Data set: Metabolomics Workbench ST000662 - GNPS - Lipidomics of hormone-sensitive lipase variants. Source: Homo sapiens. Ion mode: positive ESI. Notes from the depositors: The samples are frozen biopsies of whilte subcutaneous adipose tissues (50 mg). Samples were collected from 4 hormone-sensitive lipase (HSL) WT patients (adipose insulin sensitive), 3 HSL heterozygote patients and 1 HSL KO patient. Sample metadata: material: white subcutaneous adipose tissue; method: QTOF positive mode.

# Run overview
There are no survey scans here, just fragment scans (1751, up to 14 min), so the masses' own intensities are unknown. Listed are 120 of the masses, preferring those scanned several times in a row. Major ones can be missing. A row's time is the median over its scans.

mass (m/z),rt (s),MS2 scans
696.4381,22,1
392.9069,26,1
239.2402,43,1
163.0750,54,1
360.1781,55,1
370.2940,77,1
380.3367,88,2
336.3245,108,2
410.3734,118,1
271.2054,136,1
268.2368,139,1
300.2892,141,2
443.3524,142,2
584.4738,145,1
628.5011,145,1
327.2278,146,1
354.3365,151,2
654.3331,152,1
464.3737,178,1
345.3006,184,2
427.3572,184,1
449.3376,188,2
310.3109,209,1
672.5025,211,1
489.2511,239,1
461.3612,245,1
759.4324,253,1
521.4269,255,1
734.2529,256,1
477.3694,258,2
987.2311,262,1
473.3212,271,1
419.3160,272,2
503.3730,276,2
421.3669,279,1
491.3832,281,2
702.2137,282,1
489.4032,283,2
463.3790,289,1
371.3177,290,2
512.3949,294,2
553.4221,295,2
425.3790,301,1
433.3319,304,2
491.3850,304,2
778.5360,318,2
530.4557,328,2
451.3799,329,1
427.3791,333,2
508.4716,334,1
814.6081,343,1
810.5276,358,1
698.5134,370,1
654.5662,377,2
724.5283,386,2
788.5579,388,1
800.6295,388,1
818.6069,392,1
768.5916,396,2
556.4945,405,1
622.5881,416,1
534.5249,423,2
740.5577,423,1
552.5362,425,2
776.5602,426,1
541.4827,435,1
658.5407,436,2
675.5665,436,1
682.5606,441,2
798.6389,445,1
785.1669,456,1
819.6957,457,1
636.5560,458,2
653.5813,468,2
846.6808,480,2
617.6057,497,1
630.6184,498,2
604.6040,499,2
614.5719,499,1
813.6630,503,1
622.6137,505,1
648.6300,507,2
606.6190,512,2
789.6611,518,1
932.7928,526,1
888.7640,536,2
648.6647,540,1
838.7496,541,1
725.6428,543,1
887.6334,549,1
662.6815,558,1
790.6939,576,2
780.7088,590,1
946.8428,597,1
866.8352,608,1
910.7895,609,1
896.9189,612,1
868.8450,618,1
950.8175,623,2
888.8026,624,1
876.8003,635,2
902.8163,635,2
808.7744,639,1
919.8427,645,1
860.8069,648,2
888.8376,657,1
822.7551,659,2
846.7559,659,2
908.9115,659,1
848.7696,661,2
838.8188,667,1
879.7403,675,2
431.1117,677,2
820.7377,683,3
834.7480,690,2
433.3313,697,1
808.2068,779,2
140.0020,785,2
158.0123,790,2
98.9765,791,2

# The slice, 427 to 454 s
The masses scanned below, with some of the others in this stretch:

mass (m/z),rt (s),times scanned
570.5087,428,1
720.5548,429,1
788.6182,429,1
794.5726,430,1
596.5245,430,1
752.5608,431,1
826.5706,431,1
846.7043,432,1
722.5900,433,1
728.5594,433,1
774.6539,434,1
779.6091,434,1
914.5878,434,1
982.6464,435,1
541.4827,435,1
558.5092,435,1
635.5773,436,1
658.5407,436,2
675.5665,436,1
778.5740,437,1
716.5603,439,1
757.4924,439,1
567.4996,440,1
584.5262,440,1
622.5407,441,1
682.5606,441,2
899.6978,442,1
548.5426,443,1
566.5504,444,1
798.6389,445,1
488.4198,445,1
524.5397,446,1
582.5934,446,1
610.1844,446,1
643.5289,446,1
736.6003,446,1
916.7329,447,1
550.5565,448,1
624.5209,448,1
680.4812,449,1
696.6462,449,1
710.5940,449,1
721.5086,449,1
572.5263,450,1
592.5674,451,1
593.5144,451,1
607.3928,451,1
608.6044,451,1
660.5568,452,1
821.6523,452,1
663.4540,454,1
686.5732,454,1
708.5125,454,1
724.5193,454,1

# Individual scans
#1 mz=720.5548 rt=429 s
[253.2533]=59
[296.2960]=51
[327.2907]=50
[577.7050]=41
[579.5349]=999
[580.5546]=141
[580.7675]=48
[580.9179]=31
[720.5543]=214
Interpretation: Level 3: PE 34:0 | C39H78NO8P | [M+H]+. Sum composition; the individual chains are not resolved.
Peak assignments: m/z 720.5543 C39H79NO8P+ precursor; m/z 579.5349 C37H71O4+ (C2H8NO4P lost); m/z 327.2907 C20H39O3+; m/z 296.2960 C19H38NO+; m/z 253.2533 C17H33O+

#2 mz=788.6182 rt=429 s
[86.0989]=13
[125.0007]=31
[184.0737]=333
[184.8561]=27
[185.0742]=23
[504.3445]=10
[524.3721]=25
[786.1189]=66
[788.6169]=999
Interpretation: Fragments are those of a phosphatidylcholine. Mass fits PC 36:1, C44H86NO8P, as [M+H]+.
Peak assignments: m/z 788.6169 C44H87NO8P+ precursor; m/z 524.3721 C26H55NO7P+; m/z 184.0737 C5H15NO4P+; m/z 125.0007 C2H6O4P+

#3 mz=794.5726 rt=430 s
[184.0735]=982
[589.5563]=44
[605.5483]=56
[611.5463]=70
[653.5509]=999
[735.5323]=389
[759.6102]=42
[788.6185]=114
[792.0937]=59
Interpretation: The ion is C45H81NO8P+. Confidence 0.98. Class: Glycerophospholipids.
Peak assignments: m/z 735.5323 C43H76O7P+ (C2H5NO lost); m/z 653.5509 C43H73O4+ (C2H8NO4P lost); m/z 605.5483 C39H73O4+ (C6H8NO4P lost); m/z 589.5563 C39H73O3+; m/z 184.0735 C5H15NO4P+

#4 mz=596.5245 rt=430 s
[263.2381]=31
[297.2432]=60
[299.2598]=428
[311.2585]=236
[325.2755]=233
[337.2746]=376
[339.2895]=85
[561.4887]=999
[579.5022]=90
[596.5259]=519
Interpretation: Level 3: DG 33:2 | C36H66O5 | [M+NH4]+.
Peak assignments: m/z 596.5259 C36H70NO5+ precursor; m/z 579.5022 C36H67O5+ (NH3 lost); m/z 561.4887 C36H65O4+ (H2O + NH3 lost); m/z 339.2895 C21H39O3+; m/z 337.2746 C21H37O3+; m/z 325.2755 C20H37O3+; m/z 311.2585 C19H35O3+; m/z 299.2598 C18H35O3+; m/z 297.2432 C18H33O3+

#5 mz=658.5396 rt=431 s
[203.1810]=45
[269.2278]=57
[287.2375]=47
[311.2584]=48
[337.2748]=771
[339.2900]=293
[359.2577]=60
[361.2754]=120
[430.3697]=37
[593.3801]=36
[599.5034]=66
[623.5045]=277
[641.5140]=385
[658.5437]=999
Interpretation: Fragments are those of a diacylglycerol. Mass fits DG 38:6, C41H68O5, as [M+NH4]+.
Peak assignments: m/z 658.5437 C41H72NO5+ precursor; m/z 641.5140 C41H69O5+ (NH3 lost); m/z 623.5045 C41H67O4+ (H2O + NH3 lost); m/z 599.5034 C39H67O4+ (C2H5NO lost); m/z 430.3697 C28H48NO2+; m/z 361.2754 C23H37O3+; m/z 359.2577 C23H35O3+; m/z 339.2900 C21H39O3+; m/z 337.2748 C21H37O3+; m/z 311.2584 C19H35O3+; m/z 287.2375 C20H31O+; m/z 269.2278 C20H29+; m/z 203.1810 C15H23+

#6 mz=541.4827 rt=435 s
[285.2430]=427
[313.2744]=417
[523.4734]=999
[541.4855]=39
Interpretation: Ion C33H65O5+, likely [M+H]+ of C33H64O5; structure open. Confidence 1.00. Class: Glycerolipids.
Peak assignments: m/z 541.4855 C33H65O5+ precursor; m/z 523.4734 C33H63O4+ (H2O lost); m/z 313.2744 C19H37O3+; m/z 285.2430 C17H33O3+

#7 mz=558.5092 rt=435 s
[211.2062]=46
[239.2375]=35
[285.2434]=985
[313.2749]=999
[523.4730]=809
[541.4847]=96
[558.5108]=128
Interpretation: Appears at about the same time as scan 6, and the two masses fit one molecule, C33H64O5, as [M+H]+ there and [M+NH4]+ here. Fragments are those of a diacylglycerol. Mass fits DG 14:0_16:0, C33H64O5, as [M+NH4]+. The spectrum gives chain length, not branching or attachment site.
Peak assignments: m/z 558.5108 C33H68NO5+ precursor; m/z 541.4847 C33H65O5+ (NH3 lost); m/z 523.4730 C33H63O4+ (H2O + NH3 lost); m/z 313.2749 C19H37O3+; m/z 285.2434 C17H33O3+; m/z 211.2062 C14H27O+

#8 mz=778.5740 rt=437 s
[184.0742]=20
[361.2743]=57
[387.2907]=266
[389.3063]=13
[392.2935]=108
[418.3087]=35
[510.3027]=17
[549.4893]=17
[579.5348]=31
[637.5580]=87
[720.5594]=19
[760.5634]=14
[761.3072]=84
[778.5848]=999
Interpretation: The ion is C45H81NO7P+. Confidence 1.00. Class: Glycerophospholipids.
Peak assignments: m/z 778.5848 C45H81NO7P+ precursor; m/z 760.5634 C45H79NO6P+ (H2O lost); m/z 637.5580 C43H73O3+ (C2H8NO4P lost); m/z 579.5348 C37H71O4+ (C8H10NO3P lost); m/z 549.4893 C35H65O4+; m/z 510.3027 C27H45NO6P+; m/z 389.3063 C25H41O3+; m/z 387.2907 C25H39O3+; m/z 361.2743 C23H37O3+; m/z 184.0742 C5H15NO4P+

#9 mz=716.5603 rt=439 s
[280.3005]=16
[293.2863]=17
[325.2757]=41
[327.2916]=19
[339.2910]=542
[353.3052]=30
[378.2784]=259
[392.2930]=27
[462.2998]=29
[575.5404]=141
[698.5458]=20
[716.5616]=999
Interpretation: Ion C40H79NO7P+, likely [M+H]+ of C40H78NO7P; structure open. Confidence 1.00. Class: Glycerophospholipids.
Peak assignments: m/z 716.5616 C40H79NO7P+ precursor; m/z 575.5404 C38H71O3+ (C2H8NO4P lost); m/z 462.2998 C23H45NO6P+; m/z 353.3052 C22H41O3+; m/z 339.2910 C21H39O3+; m/z 325.2757 C20H37O3+

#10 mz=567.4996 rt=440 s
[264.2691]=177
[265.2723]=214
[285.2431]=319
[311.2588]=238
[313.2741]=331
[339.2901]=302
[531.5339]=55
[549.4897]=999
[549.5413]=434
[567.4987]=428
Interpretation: Ion C35H67O5+, likely [M+H]+ of C35H66O5; structure open. Confidence 0.99. Class: Glycerolipids.
Peak assignments: m/z 567.4987 C35H67O5+ precursor; m/z 549.4897 C35H65O4+ (H2O lost); m/z 339.2901 C21H39O3+; m/z 313.2741 C19H37O3+; m/z 311.2588 C19H35O3+; m/z 285.2431 C17H33O3+

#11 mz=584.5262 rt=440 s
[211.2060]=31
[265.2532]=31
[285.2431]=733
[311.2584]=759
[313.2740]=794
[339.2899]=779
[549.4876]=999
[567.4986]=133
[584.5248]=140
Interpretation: Elutes with scan 10, and the two masses fit one molecule, C35H66O5, as [M+H]+ there and [M+NH4]+ here. Level 3: DG 32:1 | C35H66O5 | [M+NH4]+.
Peak assignments: m/z 584.5248 C35H70NO5+ precursor; m/z 567.4986 C35H67O5+ (NH3 lost); m/z 549.4876 C35H65O4+ (H2O + NH3 lost); m/z 339.2899 C21H39O3+; m/z 313.2740 C19H37O3+; m/z 311.2584 C19H35O3+; m/z 285.2431 C17H33O3+

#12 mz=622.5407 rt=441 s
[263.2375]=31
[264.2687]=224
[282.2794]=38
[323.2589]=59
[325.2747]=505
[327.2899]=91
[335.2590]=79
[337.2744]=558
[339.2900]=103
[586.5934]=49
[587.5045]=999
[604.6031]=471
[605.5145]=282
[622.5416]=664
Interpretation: The ion is C38H72NO5+. Confidence 1.00. Class: Glycerolipids.
Peak assignments: m/z 622.5416 C38H72NO5+ precursor; m/z 605.5145 C38H69O5+ (NH3 lost); m/z 587.5045 C38H67O4+ (H2O + NH3 lost); m/z 339.2900 C21H39O3+; m/z 337.2744 C21H37O3+; m/z 335.2590 C21H35O3+; m/z 327.2899 C20H39O3+; m/z 325.2747 C20H37O3+; m/z 323.2589 C20H35O3+; m/z 264.2687 C18H34N+

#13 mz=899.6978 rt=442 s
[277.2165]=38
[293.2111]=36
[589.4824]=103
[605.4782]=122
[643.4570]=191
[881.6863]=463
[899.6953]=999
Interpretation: Best ion formula, uncertain: C55H95O9+. Another ion of the same compound would help confirm this. Confidence 0.77.
Peak assignments: m/z 899.6953 C55H95O9+ precursor; m/z 881.6863 C55H93O8+ (H2O lost); m/z 643.4570 C39H63O7+; m/z 605.4782 C37H65O6+; m/z 589.4824 C37H65O5+; m/z 293.2111 C18H29O3+; m/z 277.2165 C18H29O2+

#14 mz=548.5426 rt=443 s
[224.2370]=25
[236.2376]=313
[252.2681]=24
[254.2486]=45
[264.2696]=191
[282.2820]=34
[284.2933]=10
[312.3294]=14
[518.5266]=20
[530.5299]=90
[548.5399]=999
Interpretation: The ion is C36H70NO2+. Confidence 1.00. Class: Sphingolipids.
Peak assignments: m/z 548.5399 C36H70NO2+ precursor; m/z 530.5299 C36H68NO+ (H2O lost); m/z 264.2696 C18H34N+; m/z 254.2486 C16H32NO+; m/z 252.2681 C17H34N+; m/z 236.2376 C16H30N+; m/z 224.2370 C15H30N+

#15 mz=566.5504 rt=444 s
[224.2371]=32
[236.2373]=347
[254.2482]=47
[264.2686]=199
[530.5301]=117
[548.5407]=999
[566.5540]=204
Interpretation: Ion C36H72NO3+, likely [M+H]+ of C36H71NO3; structure open. Confidence 0.99. Class: Sphingolipids.
Peak assignments: m/z 566.5540 C36H72NO3+ precursor; m/z 548.5407 C36H70NO2+ (H2O lost); m/z 530.5301 C36H68NO+ (2 H2O lost); m/z 264.2686 C18H34N+; m/z 254.2482 C16H32NO+; m/z 236.2373 C16H30N+

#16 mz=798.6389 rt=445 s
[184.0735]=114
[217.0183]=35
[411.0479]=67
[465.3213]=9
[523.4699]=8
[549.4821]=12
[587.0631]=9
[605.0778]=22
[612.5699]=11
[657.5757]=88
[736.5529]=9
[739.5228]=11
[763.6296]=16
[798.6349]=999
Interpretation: ether phosphatidylcholine; PC O-38:3; C46H88NO7P; [M+H]+.
Peak assignments: m/z 798.6349 C46H89NO7P+ precursor; m/z 523.4699 C33H63O4+; m/z 184.0735 C5H15NO4P+

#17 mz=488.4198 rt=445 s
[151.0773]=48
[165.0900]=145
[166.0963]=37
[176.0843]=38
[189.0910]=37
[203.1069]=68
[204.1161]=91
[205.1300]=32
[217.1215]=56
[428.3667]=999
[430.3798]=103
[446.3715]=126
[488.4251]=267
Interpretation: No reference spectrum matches. Candidate ion formulas, none certain: C30H54N3O2+, score 0.09. Losses from the precursor: C3H6 to 446.3715.

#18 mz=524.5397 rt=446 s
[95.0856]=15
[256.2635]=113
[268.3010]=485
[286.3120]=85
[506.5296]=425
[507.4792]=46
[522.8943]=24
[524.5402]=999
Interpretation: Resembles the [M+H]+ spectrum of Cer 35:1;O2 (m/z 552.5350); the precursor differs by -CO. Ion C34H70NO2+, neutral C34H69NO2. The scaffold is a hypothesis.
Peak assignments: m/z 524.5402 C34H70NO2+ precursor; m/z 506.5296 C34H68NO+ (H2O lost); m/z 286.3120 C18H40NO+; m/z 268.3010 C18H38N+; m/z 256.2635 C16H34NO+; m/z 95.0856 C7H11+

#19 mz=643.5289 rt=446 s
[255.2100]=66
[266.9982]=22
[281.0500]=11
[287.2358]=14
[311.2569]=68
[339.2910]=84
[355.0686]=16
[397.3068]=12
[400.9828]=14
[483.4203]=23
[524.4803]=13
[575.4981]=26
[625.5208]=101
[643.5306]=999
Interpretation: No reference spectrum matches. No confident formula. Losses from the precursor: H2O to 625.5208.

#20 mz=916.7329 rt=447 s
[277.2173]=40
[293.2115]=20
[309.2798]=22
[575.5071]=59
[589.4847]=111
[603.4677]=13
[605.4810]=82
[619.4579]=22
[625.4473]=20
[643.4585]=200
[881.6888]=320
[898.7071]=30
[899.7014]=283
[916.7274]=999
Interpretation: Best ion formula, uncertain: C55H98NO9+.
Peak assignments: m/z 916.7274 C55H98NO9+ precursor; m/z 899.7014 C55H95O9+ (NH3 lost); m/z 881.6888 C55H93O8+ (H2O + NH3 lost); m/z 643.4585 C39H63O7+; m/z 619.4579 C37H63O7+; m/z 605.4810 C37H65O6+; m/z 603.4677 C37H63O6+; m/z 589.4847 C37H65O5+; m/z 575.5071 C37H67O4+; m/z 309.2798 C20H37O2+; m/z 293.2115 C18H29O3+; m/z 277.2173 C18H29O2+

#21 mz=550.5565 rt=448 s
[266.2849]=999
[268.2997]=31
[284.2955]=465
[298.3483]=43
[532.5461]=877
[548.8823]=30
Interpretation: The ion is C36H72NO2+. Confidence 1.00.
Peak assignments: m/z 532.5461 C36H70NO+ (H2O lost); m/z 298.3483 C20H44N+; m/z 284.2955 C18H38NO+; m/z 266.2849 C18H36N+

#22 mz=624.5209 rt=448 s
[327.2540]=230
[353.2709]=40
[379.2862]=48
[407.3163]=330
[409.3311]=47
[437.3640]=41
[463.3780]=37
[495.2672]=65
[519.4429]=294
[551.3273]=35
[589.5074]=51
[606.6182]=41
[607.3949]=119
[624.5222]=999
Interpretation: Level 3: TG 34:2 | C37H66O6 | [M+NH4]+.
Peak assignments: m/z 624.5222 C37H70NO6+ precursor; m/z 589.5074 C37H67NO4+•; m/z 519.4429 C33H59O4+ (C4H11NO2 lost); m/z 463.3780 C29H51O4+ (C8H19NO2 lost); m/z 437.3640 C27H49O4+ (C10H21NO2 lost); m/z 409.3311 C25H45O4+; m/z 407.3163 C25H43O4+; m/z 379.2862 C23H39O4+; m/z 353.2709 C21H37O4+; m/z 327.2540 C19H35O4+

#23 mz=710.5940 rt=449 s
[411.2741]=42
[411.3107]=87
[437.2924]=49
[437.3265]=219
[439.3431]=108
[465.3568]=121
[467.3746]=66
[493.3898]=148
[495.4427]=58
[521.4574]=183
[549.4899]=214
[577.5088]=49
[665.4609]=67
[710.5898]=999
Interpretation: Best ion formula, uncertain: C42H80NO7+. A better scan would help confirm this. Confidence 0.77.
Peak assignments: m/z 710.5898 C42H80NO7+ precursor; m/z 549.4899 C35H65O4+ (C7H15NO3 lost); m/z 521.4574 C33H61O4+ (C9H19NO3 lost); m/z 495.4427 C31H59O4+; m/z 493.3898 C30H53O5+; m/z 467.3746 C28H51O5+; m/z 465.3568 C28H49O5+; m/z 439.3431 C26H47O5+; m/z 437.3265 C26H45O5+; m/z 411.3107 C24H43O5+; m/z 411.2741 C23H39O6+

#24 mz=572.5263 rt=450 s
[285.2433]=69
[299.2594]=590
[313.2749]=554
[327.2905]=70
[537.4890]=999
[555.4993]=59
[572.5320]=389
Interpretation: Lipid: DG 15:0_16:0 (C34H66O5, [M+NH4]+).
Peak assignments: m/z 572.5320 C34H70NO5+ precursor; m/z 555.4993 C34H67O5+ (NH3 lost); m/z 537.4890 C34H65O4+ (H2O + NH3 lost); m/z 327.2905 C20H39O3+; m/z 313.2749 C19H37O3+; m/z 299.2594 C18H35O3+; m/z 285.2433 C17H33O3+

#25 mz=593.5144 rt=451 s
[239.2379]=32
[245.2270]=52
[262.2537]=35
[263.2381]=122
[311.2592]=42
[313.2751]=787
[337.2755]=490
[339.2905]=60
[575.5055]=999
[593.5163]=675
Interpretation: Ion C37H69O5+, likely [M+H]+ of C37H68O5; structure open. Confidence 0.98. Class: Glycerolipids.
Peak assignments: m/z 593.5163 C37H69O5+ precursor; m/z 575.5055 C37H67O4+ (H2O lost); m/z 339.2905 C21H39O3+; m/z 337.2755 C21H37O3+; m/z 313.2751 C19H37O3+; m/z 311.2592 C19H35O3+; m/z 263.2381 C18H31O+; m/z 245.2270 C18H29+

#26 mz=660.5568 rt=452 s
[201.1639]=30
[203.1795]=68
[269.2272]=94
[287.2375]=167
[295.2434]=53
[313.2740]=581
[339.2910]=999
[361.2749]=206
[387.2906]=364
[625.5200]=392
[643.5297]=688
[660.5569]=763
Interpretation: Lipid: DG 38:5 (C41H70O5, [M+NH4]+).
Peak assignments: m/z 660.5569 C41H74NO5+ precursor; m/z 643.5297 C41H71O5+ (NH3 lost); m/z 625.5200 C41H69O4+ (H2O + NH3 lost); m/z 387.2906 C25H39O3+; m/z 361.2749 C23H37O3+; m/z 339.2910 C21H39O3+; m/z 313.2740 C19H37O3+; m/z 295.2434 C22H31+; m/z 287.2375 C20H31O+; m/z 269.2272 C20H29+; m/z 203.1795 C15H23+

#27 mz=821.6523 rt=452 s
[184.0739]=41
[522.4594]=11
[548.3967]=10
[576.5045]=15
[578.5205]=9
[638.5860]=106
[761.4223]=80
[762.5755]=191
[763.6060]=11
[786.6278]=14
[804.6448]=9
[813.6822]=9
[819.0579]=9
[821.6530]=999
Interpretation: [M+Na]+ of SM 41:2;O2, C46H91N2O6P. Confidence 0.92.
Peak assignments: m/z 821.6530 C46H91N2NaO6P+ precursor; m/z 763.6060 C43H85N2NaO5P+ (C3H6O lost); m/z 762.5755 C43H82NNaO6P+ (C3H9N lost)

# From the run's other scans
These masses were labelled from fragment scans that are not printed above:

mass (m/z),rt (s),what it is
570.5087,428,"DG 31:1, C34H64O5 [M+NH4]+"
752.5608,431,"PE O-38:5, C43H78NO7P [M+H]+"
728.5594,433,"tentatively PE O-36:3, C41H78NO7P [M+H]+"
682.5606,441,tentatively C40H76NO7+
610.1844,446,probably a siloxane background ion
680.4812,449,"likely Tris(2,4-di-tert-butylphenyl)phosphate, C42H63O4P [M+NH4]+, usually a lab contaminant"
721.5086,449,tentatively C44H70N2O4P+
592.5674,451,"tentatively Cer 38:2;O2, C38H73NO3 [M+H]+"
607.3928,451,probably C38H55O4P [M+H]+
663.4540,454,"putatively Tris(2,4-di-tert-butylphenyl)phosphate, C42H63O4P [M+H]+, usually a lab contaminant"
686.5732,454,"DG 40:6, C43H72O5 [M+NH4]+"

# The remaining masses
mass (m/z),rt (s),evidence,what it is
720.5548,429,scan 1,"PE 34:0, C39H78NO8P [M+H]+"
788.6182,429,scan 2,"PC 36:1, C44H86NO8P [M+H]+"
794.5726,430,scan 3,C45H81NO8P+
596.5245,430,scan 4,"DG 33:2, C36H66O5 [M+NH4]+"
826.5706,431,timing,probably [M+K]+ of the molecule that gives 788.6182 (PC 36:1)
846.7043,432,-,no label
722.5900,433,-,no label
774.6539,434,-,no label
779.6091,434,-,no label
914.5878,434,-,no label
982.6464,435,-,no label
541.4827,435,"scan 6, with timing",probably [M+H]+ of the molecule that gives 558.5092 (DG 14:0_16:0)
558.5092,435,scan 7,"DG 14:0_16:0, C33H64O5 [M+NH4]+"
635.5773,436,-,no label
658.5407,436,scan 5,"DG 38:6, C41H68O5 [M+NH4]+"
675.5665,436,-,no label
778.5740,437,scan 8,C45H81NO7P+
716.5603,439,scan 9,probably C40H78NO7P [M+H]+
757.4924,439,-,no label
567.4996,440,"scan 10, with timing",probably [M+H]+ of the molecule that gives 584.5262 (DG 32:1)
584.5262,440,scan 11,"DG 32:1, C35H66O5 [M+NH4]+"
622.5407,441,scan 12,C38H72NO5+
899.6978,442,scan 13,tentatively C55H95O9+
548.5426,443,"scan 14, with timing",probably [M+H-H2O]+ of the molecule that gives 566.5504 (C36H71NO3)
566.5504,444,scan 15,probably C36H71NO3 [M+H]+
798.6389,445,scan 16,"PC O-38:3, C46H88NO7P [M+H]+"
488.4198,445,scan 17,no label
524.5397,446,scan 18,probably C34H69NO2 [M+H]+
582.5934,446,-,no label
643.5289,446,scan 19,no label
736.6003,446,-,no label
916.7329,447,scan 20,tentatively C55H98NO9+
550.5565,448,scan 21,C36H72NO2+
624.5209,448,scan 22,"TG 34:2, C37H66O6 [M+NH4]+"
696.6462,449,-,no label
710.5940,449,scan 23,tentatively C42H80NO7+
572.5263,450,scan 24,"DG 15:0_16:0, C34H66O5 [M+NH4]+"
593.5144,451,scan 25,probably C37H68O5 [M+H]+
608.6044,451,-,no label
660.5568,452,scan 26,"DG 38:5, C41H70O5 [M+NH4]+"
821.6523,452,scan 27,"SM 41:2;O2, C46H91N2O6P [M+Na]+"
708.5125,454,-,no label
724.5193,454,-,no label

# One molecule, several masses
- At 429 s, 2 masses probably come from one molecule, PC 36:1 (C44H86NO8P): 788.6182 [M+H]+ and 826.5706 [M+K]+.
- At 435 s, 2 masses probably come from one molecule, DG 14:0_16:0 (C33H64O5): 558.5092 [M+NH4]+ and 541.4827 [M+H]+.
- At 440 s, 2 masses probably come from one molecule, DG 32:1 (C35H66O5): 584.5262 [M+NH4]+ and 567.4996 [M+H]+.
- At 444 s, 2 masses probably come from one molecule, C36H71NO3: 566.5504 [M+H]+ and 548.5426 [M+H-H2O]+.